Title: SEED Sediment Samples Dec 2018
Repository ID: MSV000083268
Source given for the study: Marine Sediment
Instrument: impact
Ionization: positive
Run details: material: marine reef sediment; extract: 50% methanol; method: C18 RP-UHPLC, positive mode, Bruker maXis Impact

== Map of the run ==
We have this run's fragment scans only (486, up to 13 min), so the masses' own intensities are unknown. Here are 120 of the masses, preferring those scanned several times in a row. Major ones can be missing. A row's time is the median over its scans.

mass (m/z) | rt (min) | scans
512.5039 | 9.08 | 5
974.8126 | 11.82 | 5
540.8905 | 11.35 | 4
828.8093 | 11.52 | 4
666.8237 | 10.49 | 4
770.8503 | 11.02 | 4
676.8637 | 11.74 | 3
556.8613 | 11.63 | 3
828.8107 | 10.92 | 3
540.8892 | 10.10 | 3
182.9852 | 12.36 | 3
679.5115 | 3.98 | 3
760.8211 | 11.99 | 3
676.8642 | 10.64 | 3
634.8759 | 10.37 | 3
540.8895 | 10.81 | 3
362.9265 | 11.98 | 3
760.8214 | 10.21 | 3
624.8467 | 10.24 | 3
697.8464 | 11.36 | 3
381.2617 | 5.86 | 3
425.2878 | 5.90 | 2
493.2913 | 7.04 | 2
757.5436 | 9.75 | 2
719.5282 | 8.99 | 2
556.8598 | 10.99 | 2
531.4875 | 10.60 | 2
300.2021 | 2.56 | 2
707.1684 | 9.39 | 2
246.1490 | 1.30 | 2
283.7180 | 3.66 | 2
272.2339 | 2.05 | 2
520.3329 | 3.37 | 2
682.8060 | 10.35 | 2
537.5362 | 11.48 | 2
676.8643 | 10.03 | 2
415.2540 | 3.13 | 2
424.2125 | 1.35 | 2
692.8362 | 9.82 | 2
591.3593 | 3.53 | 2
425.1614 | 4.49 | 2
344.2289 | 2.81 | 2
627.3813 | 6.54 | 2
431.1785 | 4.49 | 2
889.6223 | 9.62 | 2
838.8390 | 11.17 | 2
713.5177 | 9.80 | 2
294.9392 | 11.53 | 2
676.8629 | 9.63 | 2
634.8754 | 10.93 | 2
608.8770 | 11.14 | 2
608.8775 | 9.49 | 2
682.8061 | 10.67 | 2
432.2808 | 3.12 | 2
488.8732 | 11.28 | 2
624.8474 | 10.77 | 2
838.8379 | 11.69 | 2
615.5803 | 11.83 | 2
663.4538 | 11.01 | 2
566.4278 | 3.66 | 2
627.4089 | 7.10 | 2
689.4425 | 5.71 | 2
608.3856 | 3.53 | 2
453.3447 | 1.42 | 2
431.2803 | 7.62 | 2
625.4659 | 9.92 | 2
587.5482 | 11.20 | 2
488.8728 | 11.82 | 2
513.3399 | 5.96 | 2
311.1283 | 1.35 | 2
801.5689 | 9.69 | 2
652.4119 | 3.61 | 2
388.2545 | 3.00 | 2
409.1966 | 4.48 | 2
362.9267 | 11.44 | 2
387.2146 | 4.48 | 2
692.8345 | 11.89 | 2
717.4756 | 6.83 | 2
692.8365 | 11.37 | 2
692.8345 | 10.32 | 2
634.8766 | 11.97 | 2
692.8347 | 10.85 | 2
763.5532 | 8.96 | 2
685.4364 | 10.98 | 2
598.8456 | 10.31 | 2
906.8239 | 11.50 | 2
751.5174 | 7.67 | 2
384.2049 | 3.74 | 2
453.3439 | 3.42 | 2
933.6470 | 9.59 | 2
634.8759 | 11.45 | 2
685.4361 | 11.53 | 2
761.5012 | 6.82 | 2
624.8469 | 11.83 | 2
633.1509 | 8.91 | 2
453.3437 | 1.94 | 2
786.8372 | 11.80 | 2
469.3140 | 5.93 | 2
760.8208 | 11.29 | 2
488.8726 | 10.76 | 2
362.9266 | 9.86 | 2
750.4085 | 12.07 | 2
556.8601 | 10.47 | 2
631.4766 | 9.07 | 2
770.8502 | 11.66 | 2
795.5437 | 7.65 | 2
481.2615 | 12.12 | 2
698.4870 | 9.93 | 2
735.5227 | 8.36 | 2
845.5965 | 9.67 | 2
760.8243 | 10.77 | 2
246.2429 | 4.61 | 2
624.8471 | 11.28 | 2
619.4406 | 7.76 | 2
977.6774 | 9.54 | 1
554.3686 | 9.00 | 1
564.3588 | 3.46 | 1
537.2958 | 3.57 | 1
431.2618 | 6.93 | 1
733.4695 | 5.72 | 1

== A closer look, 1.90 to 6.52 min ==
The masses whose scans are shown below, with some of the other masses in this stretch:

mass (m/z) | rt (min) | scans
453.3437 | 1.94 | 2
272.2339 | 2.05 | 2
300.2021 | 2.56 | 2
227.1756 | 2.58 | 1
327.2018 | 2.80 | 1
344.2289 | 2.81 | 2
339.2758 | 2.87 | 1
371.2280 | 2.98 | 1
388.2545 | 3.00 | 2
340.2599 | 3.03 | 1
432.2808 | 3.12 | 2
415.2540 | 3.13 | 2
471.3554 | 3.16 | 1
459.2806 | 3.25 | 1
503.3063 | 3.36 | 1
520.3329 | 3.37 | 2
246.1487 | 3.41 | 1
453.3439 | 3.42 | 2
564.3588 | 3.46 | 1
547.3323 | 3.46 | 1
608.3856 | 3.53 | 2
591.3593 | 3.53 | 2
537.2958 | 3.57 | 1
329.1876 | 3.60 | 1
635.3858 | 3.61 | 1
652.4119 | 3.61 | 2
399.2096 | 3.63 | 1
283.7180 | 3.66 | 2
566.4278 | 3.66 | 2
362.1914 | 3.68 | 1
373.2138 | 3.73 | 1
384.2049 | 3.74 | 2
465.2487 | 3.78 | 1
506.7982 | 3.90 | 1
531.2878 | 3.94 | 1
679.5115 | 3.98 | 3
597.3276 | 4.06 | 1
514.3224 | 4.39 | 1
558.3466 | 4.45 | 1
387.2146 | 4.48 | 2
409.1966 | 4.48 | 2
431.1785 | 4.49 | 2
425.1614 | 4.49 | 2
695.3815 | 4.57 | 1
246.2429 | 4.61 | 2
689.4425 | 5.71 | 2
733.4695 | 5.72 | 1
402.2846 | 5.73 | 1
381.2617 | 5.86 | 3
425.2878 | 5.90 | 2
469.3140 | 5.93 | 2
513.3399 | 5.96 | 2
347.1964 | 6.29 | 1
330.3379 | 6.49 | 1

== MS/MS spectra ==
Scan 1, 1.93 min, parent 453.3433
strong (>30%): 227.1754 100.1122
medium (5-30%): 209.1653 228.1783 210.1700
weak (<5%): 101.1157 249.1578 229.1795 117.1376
Ion formula C24H45N4O4+; adduct and structure open. (p = 0.91).
Peak formulas, by exact mass:
- 100.1122 C6H14N+
- 209.1653 C12H21N2O+
- 227.1754 C12H23N2O2+

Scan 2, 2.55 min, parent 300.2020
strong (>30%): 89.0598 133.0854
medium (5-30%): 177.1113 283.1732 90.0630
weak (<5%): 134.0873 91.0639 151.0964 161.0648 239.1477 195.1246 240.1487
[M+NH4]+ of C12H26O7: Hexaethylene glycol, OCCOCCOCCOCCOCCOCCO. (p = 0.93). Likely class: Organooxygen compounds.
Structure candidates for C12H26O7 [M+NH4]+, most likely first:
- Hexaethylene glycol, OCCOCCOCCOCCOCCOCCO, p=93%
- none of these, p=7%
Peak formulas, by exact mass:
- 89.0598 C4H9O2+ (*CCOCCO)
- 133.0854 C6H13O3+ (*CCOCCOCCO)
- 151.0964 C6H15O4+ (*OCCOCCOCCO)

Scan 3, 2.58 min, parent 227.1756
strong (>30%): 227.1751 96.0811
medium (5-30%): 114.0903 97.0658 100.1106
Ion formula C12H23N2O2+; adduct and structure open. (p = 0.97).
Peak formulas, by exact mass:
- 96.0811 C6H10N+
- 114.0903 C6H12NO+
- 227.1751 C12H23N2O2+ (precursor)

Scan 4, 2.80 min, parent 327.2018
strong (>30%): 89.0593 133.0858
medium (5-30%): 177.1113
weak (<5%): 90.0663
[M+H]+ of C14H30O8: heptaethylene glycol, OCCOCCOCCOCCOCCOCCOCCO. (p = 0.97).
Structure candidates for C14H30O8 [M+H]+, most likely first:
- heptaethylene glycol, OCCOCCOCCOCCOCCOCCOCCO, p=97%
- none of these, p=3%
Peak formulas, by exact mass:
- 89.0593 C4H9O2+ (*CCOCCO)
- 133.0858 C6H13O3+ (*CCOCCOCCO)
- 177.1113 C8H17O4+ (*CCOCCOCCOCCO)

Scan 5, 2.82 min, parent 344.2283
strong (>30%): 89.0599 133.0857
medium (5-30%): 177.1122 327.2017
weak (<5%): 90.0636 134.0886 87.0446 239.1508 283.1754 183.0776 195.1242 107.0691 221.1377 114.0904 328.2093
Elutes with scan 4, and together they fit one molecule, C14H30O8, as [M+H]+ there and [M+NH4]+ here. Level 3: C14H30O8 | [M+NH4]+ | heptaethylene glycol or isomer | OCCOCCOCCOCCOCCOCCOCCO.
Peak formulas, by exact mass:
- 87.0446 C4H7O2+
- 89.0599 C4H9O2+
- 133.0857 C6H13O3+

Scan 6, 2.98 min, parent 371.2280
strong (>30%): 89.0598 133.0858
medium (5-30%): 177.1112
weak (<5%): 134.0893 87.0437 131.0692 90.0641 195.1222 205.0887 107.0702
[M+H]+ of C16H34O9: Octaethylene glycol, OCCOCCOCCOCCOCCOCCOCCOCCO. (p = 0.92).
Structure candidates for C16H34O9 [M+H]+, most likely first:
- Octaethylene glycol, OCCOCCOCCOCCOCCOCCOCCOCCO, p=92%
- none of these, p=8%
Peak formulas, by exact mass:
- 89.0598 C4H9O2+ (*CCOCCO)
- 133.0858 C6H13O3+ (*CCOCCOCCO)
- 177.1112 C8H17O4+ (*CCOCCOCCOCCO)

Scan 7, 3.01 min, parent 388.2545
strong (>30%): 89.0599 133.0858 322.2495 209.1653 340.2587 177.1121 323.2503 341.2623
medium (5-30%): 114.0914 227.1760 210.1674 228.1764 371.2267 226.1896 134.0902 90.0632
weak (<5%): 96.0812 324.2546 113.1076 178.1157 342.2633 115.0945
Comes out with scan 6, and the two masses fit one molecule, C16H34O9, as [M+H]+ there and [M+NH4]+ here. The ion is then C16H38NO9+.
Peak formulas, by exact mass:
- 89.0599 C4H9O2+
- 133.0858 C6H13O3+
- 177.1121 C8H17O4+
- 371.2267 C16H35O9+

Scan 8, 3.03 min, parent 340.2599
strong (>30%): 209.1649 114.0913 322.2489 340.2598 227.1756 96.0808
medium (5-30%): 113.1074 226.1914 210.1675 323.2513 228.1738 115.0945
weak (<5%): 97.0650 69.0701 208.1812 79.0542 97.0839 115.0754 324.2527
Ion formula C18H34N3O3+; adduct and structure open. (p = 0.99).
Peak formulas, by exact mass:
- 96.0808 C6H10N+
- 113.1074 C6H13N2+
- 114.0913 C6H12NO+
- 209.1649 C12H21N2O+
- 226.1914 C12H24N3O+
- 227.1756 C12H23N2O2+
- 228.1738 C16H22N+
- 322.2489 C18H32N3O2+
- 340.2598 C18H34N3O3+ (precursor)

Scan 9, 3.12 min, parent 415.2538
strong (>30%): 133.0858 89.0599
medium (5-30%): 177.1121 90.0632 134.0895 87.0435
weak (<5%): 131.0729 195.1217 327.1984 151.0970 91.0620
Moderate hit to Nonaethylene glycol, OCCOCCOCCOCCOCCOCCOCCOCCOCCO; C18H38O10 as [M+H]+. The formula is firmer than the structure.
Peak formulas, by exact mass:
- 87.0435 C4H7O2+
- 89.0599 C4H9O2+
- 133.0858 C6H13O3+
- 177.1121 C8H17O4+
- 195.1217 C8H19O5+

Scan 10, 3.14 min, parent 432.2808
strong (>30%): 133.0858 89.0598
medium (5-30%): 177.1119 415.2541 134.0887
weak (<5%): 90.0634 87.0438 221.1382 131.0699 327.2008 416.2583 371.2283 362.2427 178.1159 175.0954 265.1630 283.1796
Elutes with scan 9, and together they fit one molecule, C18H38O10, as [M+H]+ there and [M+NH4]+ here. [M+NH4]+ of C18H38O10, probably Nonaethylene glycol, OCCOCCOCCOCCOCCOCCOCCOCCOCCO. (p = 0.88).
Structure candidates for C18H38O10 [M+NH4]+, most likely first:
- Nonaethylene glycol, OCCOCCOCCOCCOCCOCCOCCOCCOCCO, p=88%
- none of these, p=12%
Peak formulas, by exact mass:
- 89.0598 C4H9O2+ (*CCOCCO)
- 133.0858 C6H13O3+ (*CCOCCOCCO)
- 177.1119 C8H17O4+ (*CCOCCOCCOCCO)
- 415.2541 C18H39O10+

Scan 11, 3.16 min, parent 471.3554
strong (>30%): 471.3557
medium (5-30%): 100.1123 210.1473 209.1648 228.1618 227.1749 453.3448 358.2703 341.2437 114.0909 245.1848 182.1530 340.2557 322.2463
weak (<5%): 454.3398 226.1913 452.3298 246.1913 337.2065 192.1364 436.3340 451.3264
Ion C24H47N4O5+, likely [M+H]+ of C24H46N4O5; structure open. (p = 0.95).
Peak formulas, by exact mass:
- 100.1123 C6H14N+
- 114.0909 C6H12NO+
- 182.1530 C11H20NO+
- 192.1364 C10H16N4+•
- 209.1648 C12H21N2O+
- 210.1473 C10H18N4O+•
- 226.1913 C12H24N3O+
- 227.1749 C12H23N2O2+
- 228.1618 C15H20N2+•
- 245.1848 C12H25N2O3+
- 341.2437 C18H33N2O4+
- 358.2703 C18H36N3O4+
- 471.3557 C24H47N4O5+ (precursor)

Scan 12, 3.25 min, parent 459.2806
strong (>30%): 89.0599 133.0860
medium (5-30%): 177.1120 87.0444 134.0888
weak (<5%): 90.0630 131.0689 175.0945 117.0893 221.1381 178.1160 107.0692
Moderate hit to decaethylene glycol, C(O)COCCOCCOCCOCCOCCOCCOCCOCCOCCO; C20H42O11 as [M+H]+. The formula is firmer than the structure.
Peak formulas, by exact mass:
- 87.0444 C4H7O2+
- 89.0599 C4H9O2+
- 107.0692 C4H11O3+
- 133.0860 C6H13O3+
- 177.1120 C8H17O4+
- 221.1381 C10H21O5+

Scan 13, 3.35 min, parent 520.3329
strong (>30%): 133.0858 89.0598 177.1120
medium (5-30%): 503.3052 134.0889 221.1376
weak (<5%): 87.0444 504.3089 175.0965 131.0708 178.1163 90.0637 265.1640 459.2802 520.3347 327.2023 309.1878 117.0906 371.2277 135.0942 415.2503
[M+NH4]+ of undecaethylene glycol (C22H46O12); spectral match. OCCOCCOCCOCCOCCOCCOCCOCCOCCOCCOCCO.
Peak formulas, by exact mass:
- 87.0444 C4H7O2+
- 89.0598 C4H9O2+ (*CCOCCO)
- 131.0708 C6H11O3+
- 133.0858 C6H13O3+ (*CCOCCOCCO)
- 175.0965 C8H15O4+
- 177.1120 C8H17O4+ (*CCOCCOCCOCCO)
- 221.1376 C10H21O5+ (*CCOCCOCCOCCOCCO)
- 503.3052 C22H47O12+
- 520.3347 C22H50NO12+ (precursor)

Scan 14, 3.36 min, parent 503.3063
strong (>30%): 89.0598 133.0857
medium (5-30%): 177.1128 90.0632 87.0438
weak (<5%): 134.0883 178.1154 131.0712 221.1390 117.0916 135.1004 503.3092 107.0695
Elutes with scan 13, and the two masses fit one molecule, C22H46O12, as [M+NH4]+ there and [M+H]+ here. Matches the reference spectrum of undecaethylene glycol. Formula C22H46O12, ion [M+H]+, structure OCCOCCOCCOCCOCCOCCOCCOCCOCCOCCOCCO.
Peak formulas, by exact mass:
- 87.0438 C4H7O2+
- 89.0598 C4H9O2+ (*CCOCCO)
- 107.0695 C4H11O3+ (*OCCOCCO)
- 117.0916 C6H13O2+
- 133.0857 C6H13O3+ (*CCOCCOCCO)
- 135.1004 C6H15O3+ (*CCOCCOCCO)
- 177.1128 C8H17O4+ (*CCOCCOCCOCCO)
- 221.1390 C10H21O5+ (*CCOCCOCCOCCOCCO)
- 503.3092 C22H47O12+ (precursor)

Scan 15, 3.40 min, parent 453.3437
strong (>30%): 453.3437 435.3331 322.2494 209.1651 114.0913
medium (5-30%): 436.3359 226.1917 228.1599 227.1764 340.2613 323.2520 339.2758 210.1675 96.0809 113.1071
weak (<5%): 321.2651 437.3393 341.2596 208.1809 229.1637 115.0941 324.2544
Ion formula C24H45N4O4+; adduct and structure open. (p = 0.98).
Peak formulas, by exact mass:
- 96.0809 C6H10N+
- 113.1071 C6H13N2+
- 114.0913 C6H12NO+
- 209.1651 C12H21N2O+
- 226.1917 C12H24N3O+
- 228.1599 C12H22NO3+
- 321.2651 C18H33N4O+
- 322.2494 C18H32N3O2+
- 339.2758 C18H35N4O2+
- 435.3331 C24H43N4O3+
- 453.3437 C24H45N4O4+ (precursor)

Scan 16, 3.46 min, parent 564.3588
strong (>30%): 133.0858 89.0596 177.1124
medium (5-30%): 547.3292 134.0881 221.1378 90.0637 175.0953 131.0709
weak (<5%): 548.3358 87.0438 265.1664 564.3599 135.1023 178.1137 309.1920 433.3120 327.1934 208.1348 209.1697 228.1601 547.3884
Level 2: dodecaethylene glycol | C24H50O13 | [M+NH4]+ | OCCOCCOCCOCCOCCOCCOCCOCCOCCOCCOCCOCCO.
Peak formulas, by exact mass:
- 87.0438 C4H7O2+
- 89.0596 C4H9O2+ (*CCOCCO)
- 131.0709 C6H11O3+
- 133.0858 C6H13O3+ (*CCOCCOCCO)
- 175.0953 C8H15O4+
- 177.1124 C8H17O4+ (*CCOCCOCCOCCO)
- 221.1378 C10H21O5+ (*CCOCCOCCOCCOCCO)
- 564.3599 C24H54NO13+ (precursor)

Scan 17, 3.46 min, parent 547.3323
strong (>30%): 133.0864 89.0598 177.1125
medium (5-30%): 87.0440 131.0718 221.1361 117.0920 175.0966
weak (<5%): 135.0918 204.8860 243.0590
Appears at about the same time as scan 16, and the two masses fit one molecule, C24H50O13, as [M+NH4]+ there and [M+H]+ here. [M+H]+ of C24H50O13, probably dodecaethylene glycol, OCCOCCOCCOCCOCCOCCOCCOCCOCCOCCOCCOCCO. (p = 0.83).
Structure candidates for C24H50O13 [M+H]+, most likely first:
- dodecaethylene glycol, OCCOCCOCCOCCOCCOCCOCCOCCOCCOCCOCCOCCO, p=83%
- none of these, p=17%
Peak formulas, by exact mass:
- 87.0440 C4H7O2+
- 89.0598 C4H9O2+ (*CCOCCO)
- 133.0864 C6H13O3+ (*CCOCCOCCO)
- 175.0966 C8H15O4+
- 177.1125 C8H17O4+ (*CCOCCOCCOCCO)

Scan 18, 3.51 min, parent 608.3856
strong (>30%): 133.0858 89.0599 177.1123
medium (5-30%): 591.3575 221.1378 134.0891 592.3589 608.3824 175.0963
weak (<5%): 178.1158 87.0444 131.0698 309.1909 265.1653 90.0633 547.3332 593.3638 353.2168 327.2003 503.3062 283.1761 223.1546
Neutral formula C26H54O14 ([M+NH4]+); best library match HO-PEG13-OH, SMILES OCCOCCOCCOCCOCCOCCOCCOCCOCCOCCOCCOCCOCCO.
Peak formulas, by exact mass:
- 87.0444 C4H7O2+
- 89.0599 C4H9O2+ (*CCOCCO)
- 133.0858 C6H13O3+ (*CCOCCOCCO)
- 177.1123 C8H17O4+ (*CCOCCOCCOCCO)
- 221.1378 C10H21O5+ (*CCOCCOCCOCCOCCO)
- 223.1546 C10H23O5+ (*CCOCCOCCOCCOCCO)
- 265.1653 C12H25O6+ (*CCOCCOCCOCCOCCOCCO)
- 309.1909 C14H29O7+ (*CCOCCOCCOCCOCCOCCOCCO)
- 608.3824 C26H58NO14+ (precursor)

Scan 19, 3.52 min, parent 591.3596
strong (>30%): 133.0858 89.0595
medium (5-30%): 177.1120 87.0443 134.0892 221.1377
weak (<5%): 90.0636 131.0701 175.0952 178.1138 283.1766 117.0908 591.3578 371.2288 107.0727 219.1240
Elutes with scan 18, and the two masses fit one molecule, C26H54O14, as [M+NH4]+ there and [M+H]+ here. HO-PEG13-OH, C26H54O14, [M+H]+, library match (level 2). SMILES OCCOCCOCCOCCOCCOCCOCCOCCOCCOCCOCCOCCOCCO.
Peak formulas, by exact mass:
- 87.0443 C4H7O2+
- 89.0595 C4H9O2+ (*CCOCCO)
- 117.0908 C6H13O2+
- 131.0701 C6H11O3+
- 133.0858 C6H13O3+ (*CCOCCOCCO)
- 177.1120 C8H17O4+ (*CCOCCOCCOCCO)
- 221.1377 C10H21O5+ (*CCOCCOCCOCCOCCO)
- 591.3578 C26H55O14+ (precursor)

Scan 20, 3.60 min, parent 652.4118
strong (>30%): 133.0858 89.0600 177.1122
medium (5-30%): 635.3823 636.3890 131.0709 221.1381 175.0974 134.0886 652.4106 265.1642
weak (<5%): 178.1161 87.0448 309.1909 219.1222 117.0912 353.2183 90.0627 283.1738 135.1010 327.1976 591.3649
[M+NH4]+ of C28H58O15. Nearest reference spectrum HO-PEG14-OH, OCCOCCOCCOCCOCCOCCOCCOCCOCCOCCOCCOCCOCCOCCO; the fit is partial, so an isomer is as likely.
Peak formulas, by exact mass:
- 87.0448 C4H7O2+
- 89.0600 C4H9O2+
- 117.0912 C6H13O2+
- 131.0709 C6H11O3+
- 133.0858 C6H13O3+
- 135.1010 C6H15O3+
- 177.1122 C8H17O4+
- 221.1381 C10H21O5+
- 652.4106 C28H62NO15+ (precursor)

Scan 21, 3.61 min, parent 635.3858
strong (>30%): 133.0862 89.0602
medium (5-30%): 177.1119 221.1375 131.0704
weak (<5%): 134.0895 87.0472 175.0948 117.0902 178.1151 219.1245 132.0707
Appears at about the same time as scan 20, and together they fit one molecule, C28H58O15, as [M+NH4]+ there and [M+H]+ here. [M+H]+ of C28H58O15, probably HO-PEG14-OH, OCCOCCOCCOCCOCCOCCOCCOCCOCCOCCOCCOCCOCCOCCO. (p = 0.82).
Structure candidates for C28H58O15 [M+H]+, most likely first:
- HO-PEG14-OH, OCCOCCOCCOCCOCCOCCOCCOCCOCCOCCOCCOCCOCCOCCO, p=82%
- none of these, p=18%
Peak formulas, by exact mass:
- 89.0602 C4H9O2+ (*CCOCCO)
- 131.0704 C6H11O3+
- 133.0862 C6H13O3+ (*CCOCCOCCO)
- 177.1119 C8H17O4+ (*CCOCCOCCOCCO)
- 221.1375 C10H21O5+ (*CCOCCOCCOCCOCCO)

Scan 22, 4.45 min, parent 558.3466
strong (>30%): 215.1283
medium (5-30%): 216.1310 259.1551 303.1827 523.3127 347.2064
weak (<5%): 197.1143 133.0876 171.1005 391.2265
Ion C25H52NO12+, likely [M+NH4]+ of C25H48O12; structure open. (p = 0.96).
Structure candidates for C25H48O12 [M+NH4]+, most likely first:
- O=C(O)CCCCCCCC(=O)OCCOCCOCCOCCOCCOCCOCCOCCO (in silico), p=13%
- O=C(CCCCCCCC(=O)OCCOCCOCCOCCO)OCCOCCOCCOCCO (in silico), p=9%
- none of these, p=78%
Peak formulas, by exact mass:
- 171.1005 C9H15O3+
- 215.1283 C11H19O4+
- 303.1827 C18H25NO3+•

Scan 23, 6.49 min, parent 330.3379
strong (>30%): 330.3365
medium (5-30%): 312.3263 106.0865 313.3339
Ion formula C20H44NO2+; adduct and structure open. (p = 1.00). Likely class: Fatty Acyls.
Peak formulas, by exact mass:
- 312.3263 C20H42NO+
- 330.3365 C20H44NO2+ (precursor)

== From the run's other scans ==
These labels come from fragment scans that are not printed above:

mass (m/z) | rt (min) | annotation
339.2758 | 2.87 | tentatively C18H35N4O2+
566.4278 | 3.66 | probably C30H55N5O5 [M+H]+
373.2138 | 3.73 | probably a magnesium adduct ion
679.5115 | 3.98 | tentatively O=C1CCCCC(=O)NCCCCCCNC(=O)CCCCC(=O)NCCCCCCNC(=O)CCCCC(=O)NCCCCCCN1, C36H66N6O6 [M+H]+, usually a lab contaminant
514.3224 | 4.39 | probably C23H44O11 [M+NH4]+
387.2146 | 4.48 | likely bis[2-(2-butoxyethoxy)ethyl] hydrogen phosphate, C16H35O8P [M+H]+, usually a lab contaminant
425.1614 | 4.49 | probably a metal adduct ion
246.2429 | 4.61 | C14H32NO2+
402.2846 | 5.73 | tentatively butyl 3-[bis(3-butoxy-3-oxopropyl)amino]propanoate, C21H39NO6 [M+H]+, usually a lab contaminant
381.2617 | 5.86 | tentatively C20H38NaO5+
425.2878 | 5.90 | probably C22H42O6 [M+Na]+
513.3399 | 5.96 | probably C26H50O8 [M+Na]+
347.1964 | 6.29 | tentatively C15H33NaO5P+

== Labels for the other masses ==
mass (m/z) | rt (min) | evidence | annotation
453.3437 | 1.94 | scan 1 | C24H45N4O4+
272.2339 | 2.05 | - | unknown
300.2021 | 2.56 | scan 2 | Hexaethylene glycol, C12H26O7 [M+NH4]+, usually a lab contaminant
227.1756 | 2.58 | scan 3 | C12H23N2O2+
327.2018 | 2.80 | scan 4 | heptaethylene glycol, C14H30O8 [M+H]+, usually a lab contaminant
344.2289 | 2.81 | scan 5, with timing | probably [M+NH4]+ of the molecule that gives 327.2018 (heptaethylene glycol), usually a lab contaminant
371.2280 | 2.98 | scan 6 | Octaethylene glycol, C16H34O9 [M+H]+, usually a lab contaminant
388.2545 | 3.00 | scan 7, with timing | probably [M+NH4]+ of the molecule that gives 371.2280 (Octaethylene glycol), usually a lab contaminant
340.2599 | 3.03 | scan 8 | C18H34N3O3+
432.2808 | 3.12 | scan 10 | likely Nonaethylene glycol, C18H38O10 [M+NH4]+, usually a lab contaminant
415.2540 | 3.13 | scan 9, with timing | probably [M+H]+ of the molecule that gives 432.2808 (likely Nonaethylene glycol), usually a lab contaminant
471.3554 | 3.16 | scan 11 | probably C24H46N4O5 [M+H]+
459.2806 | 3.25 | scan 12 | tentatively decaethylene glycol or an isomer, C20H42O11 [M+H]+, usually a lab contaminant
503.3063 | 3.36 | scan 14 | putatively undecaethylene glycol, C22H46O12 [M+H]+, usually a lab contaminant
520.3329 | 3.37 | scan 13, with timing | probably [M+NH4]+ of the molecule that gives 503.3063 (putatively undecaethylene glycol), usually a lab contaminant
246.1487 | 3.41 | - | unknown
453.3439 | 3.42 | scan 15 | C24H45N4O4+
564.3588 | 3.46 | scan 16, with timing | probably [M+NH4]+ of the molecule that gives 547.3323 (likely dodecaethylene glycol), usually a lab contaminant
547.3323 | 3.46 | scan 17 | likely dodecaethylene glycol, C24H50O13 [M+H]+, usually a lab contaminant
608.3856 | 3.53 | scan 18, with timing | probably [M+NH4]+ of the molecule that gives 591.3593 (putatively HO-PEG13-OH), usually a lab contaminant
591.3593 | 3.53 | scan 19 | putatively HO-PEG13-OH, C26H54O14 [M+H]+, usually a lab contaminant
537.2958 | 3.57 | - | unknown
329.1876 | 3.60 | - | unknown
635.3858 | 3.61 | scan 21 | likely HO-PEG14-OH, C28H58O15 [M+H]+, usually a lab contaminant
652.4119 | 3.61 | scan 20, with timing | probably [M+NH4]+ of the molecule that gives 635.3858 (likely HO-PEG14-OH), usually a lab contaminant
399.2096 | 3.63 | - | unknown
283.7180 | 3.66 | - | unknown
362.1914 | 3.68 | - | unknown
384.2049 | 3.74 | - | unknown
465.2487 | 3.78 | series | probably a PEG-type polymer or detergent, one of a series 44.026 Da apart in neutral mass
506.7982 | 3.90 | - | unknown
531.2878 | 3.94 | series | probably a PEG-type polymer or detergent, one of a series 44.026 Da apart in neutral mass
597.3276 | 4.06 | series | probably a PEG-type polymer or detergent, one of a series 44.026 Da apart in neutral mass
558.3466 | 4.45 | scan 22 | probably C25H48O12 [M+NH4]+
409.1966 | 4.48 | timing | probably [M+Na]+ of the molecule that gives 387.2146 (C16H35O8P), usually a lab contaminant
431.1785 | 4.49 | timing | probably [M+2Na-H]+ of the molecule that gives 387.2146 (C16H35O8P), usually a lab contaminant
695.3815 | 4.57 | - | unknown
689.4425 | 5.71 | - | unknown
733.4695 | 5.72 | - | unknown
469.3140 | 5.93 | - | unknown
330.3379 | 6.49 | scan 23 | C20H44NO2+

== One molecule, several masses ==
- At 2.80 min, 2 masses probably come from one molecule, heptaethylene glycol (C14H30O8), usually a lab contaminant: 327.2018 [M+H]+ and 344.2289 [M+NH4]+.
- At 2.98 min, 2 masses probably come from one molecule, Octaethylene glycol (C16H34O9), usually a lab contaminant: 371.2280 [M+H]+ and 388.2545 [M+NH4]+.
- At 3.12 min, 2 masses probably come from one molecule, likely Nonaethylene glycol (C18H38O10), usually a lab contaminant: 432.2808 [M+NH4]+ and 415.2540 [M+H]+.
- At 3.36 min, 2 masses probably come from one molecule, putatively undecaethylene glycol (C22H46O12), usually a lab contaminant: 503.3063 [M+H]+ and 520.3329 [M+NH4]+.
- At 3.46 min, 2 masses probably come from one molecule, likely dodecaethylene glycol (C24H50O13), usually a lab contaminant: 547.3323 [M+H]+ and 564.3588 [M+NH4]+.
- At 3.53 min, 2 masses probably come from one molecule, putatively HO-PEG13-OH (C26H54O14), usually a lab contaminant: 591.3593 [M+H]+ and 608.3856 [M+NH4]+.
- At 3.61 min, 2 masses probably come from one molecule, likely HO-PEG14-OH (C28H58O15), usually a lab contaminant: 635.3858 [M+H]+ and 652.4119 [M+NH4]+.
- At 4.48 min, 3 masses probably come from one molecule, likely bis[2-(2-butoxyethoxy)ethyl] hydrogen phosphate (C16H35O8P), usually a lab contaminant: 387.2146 [M+H]+, 409.1966 [M+Na]+ and 431.1785 [M+2Na-H]+.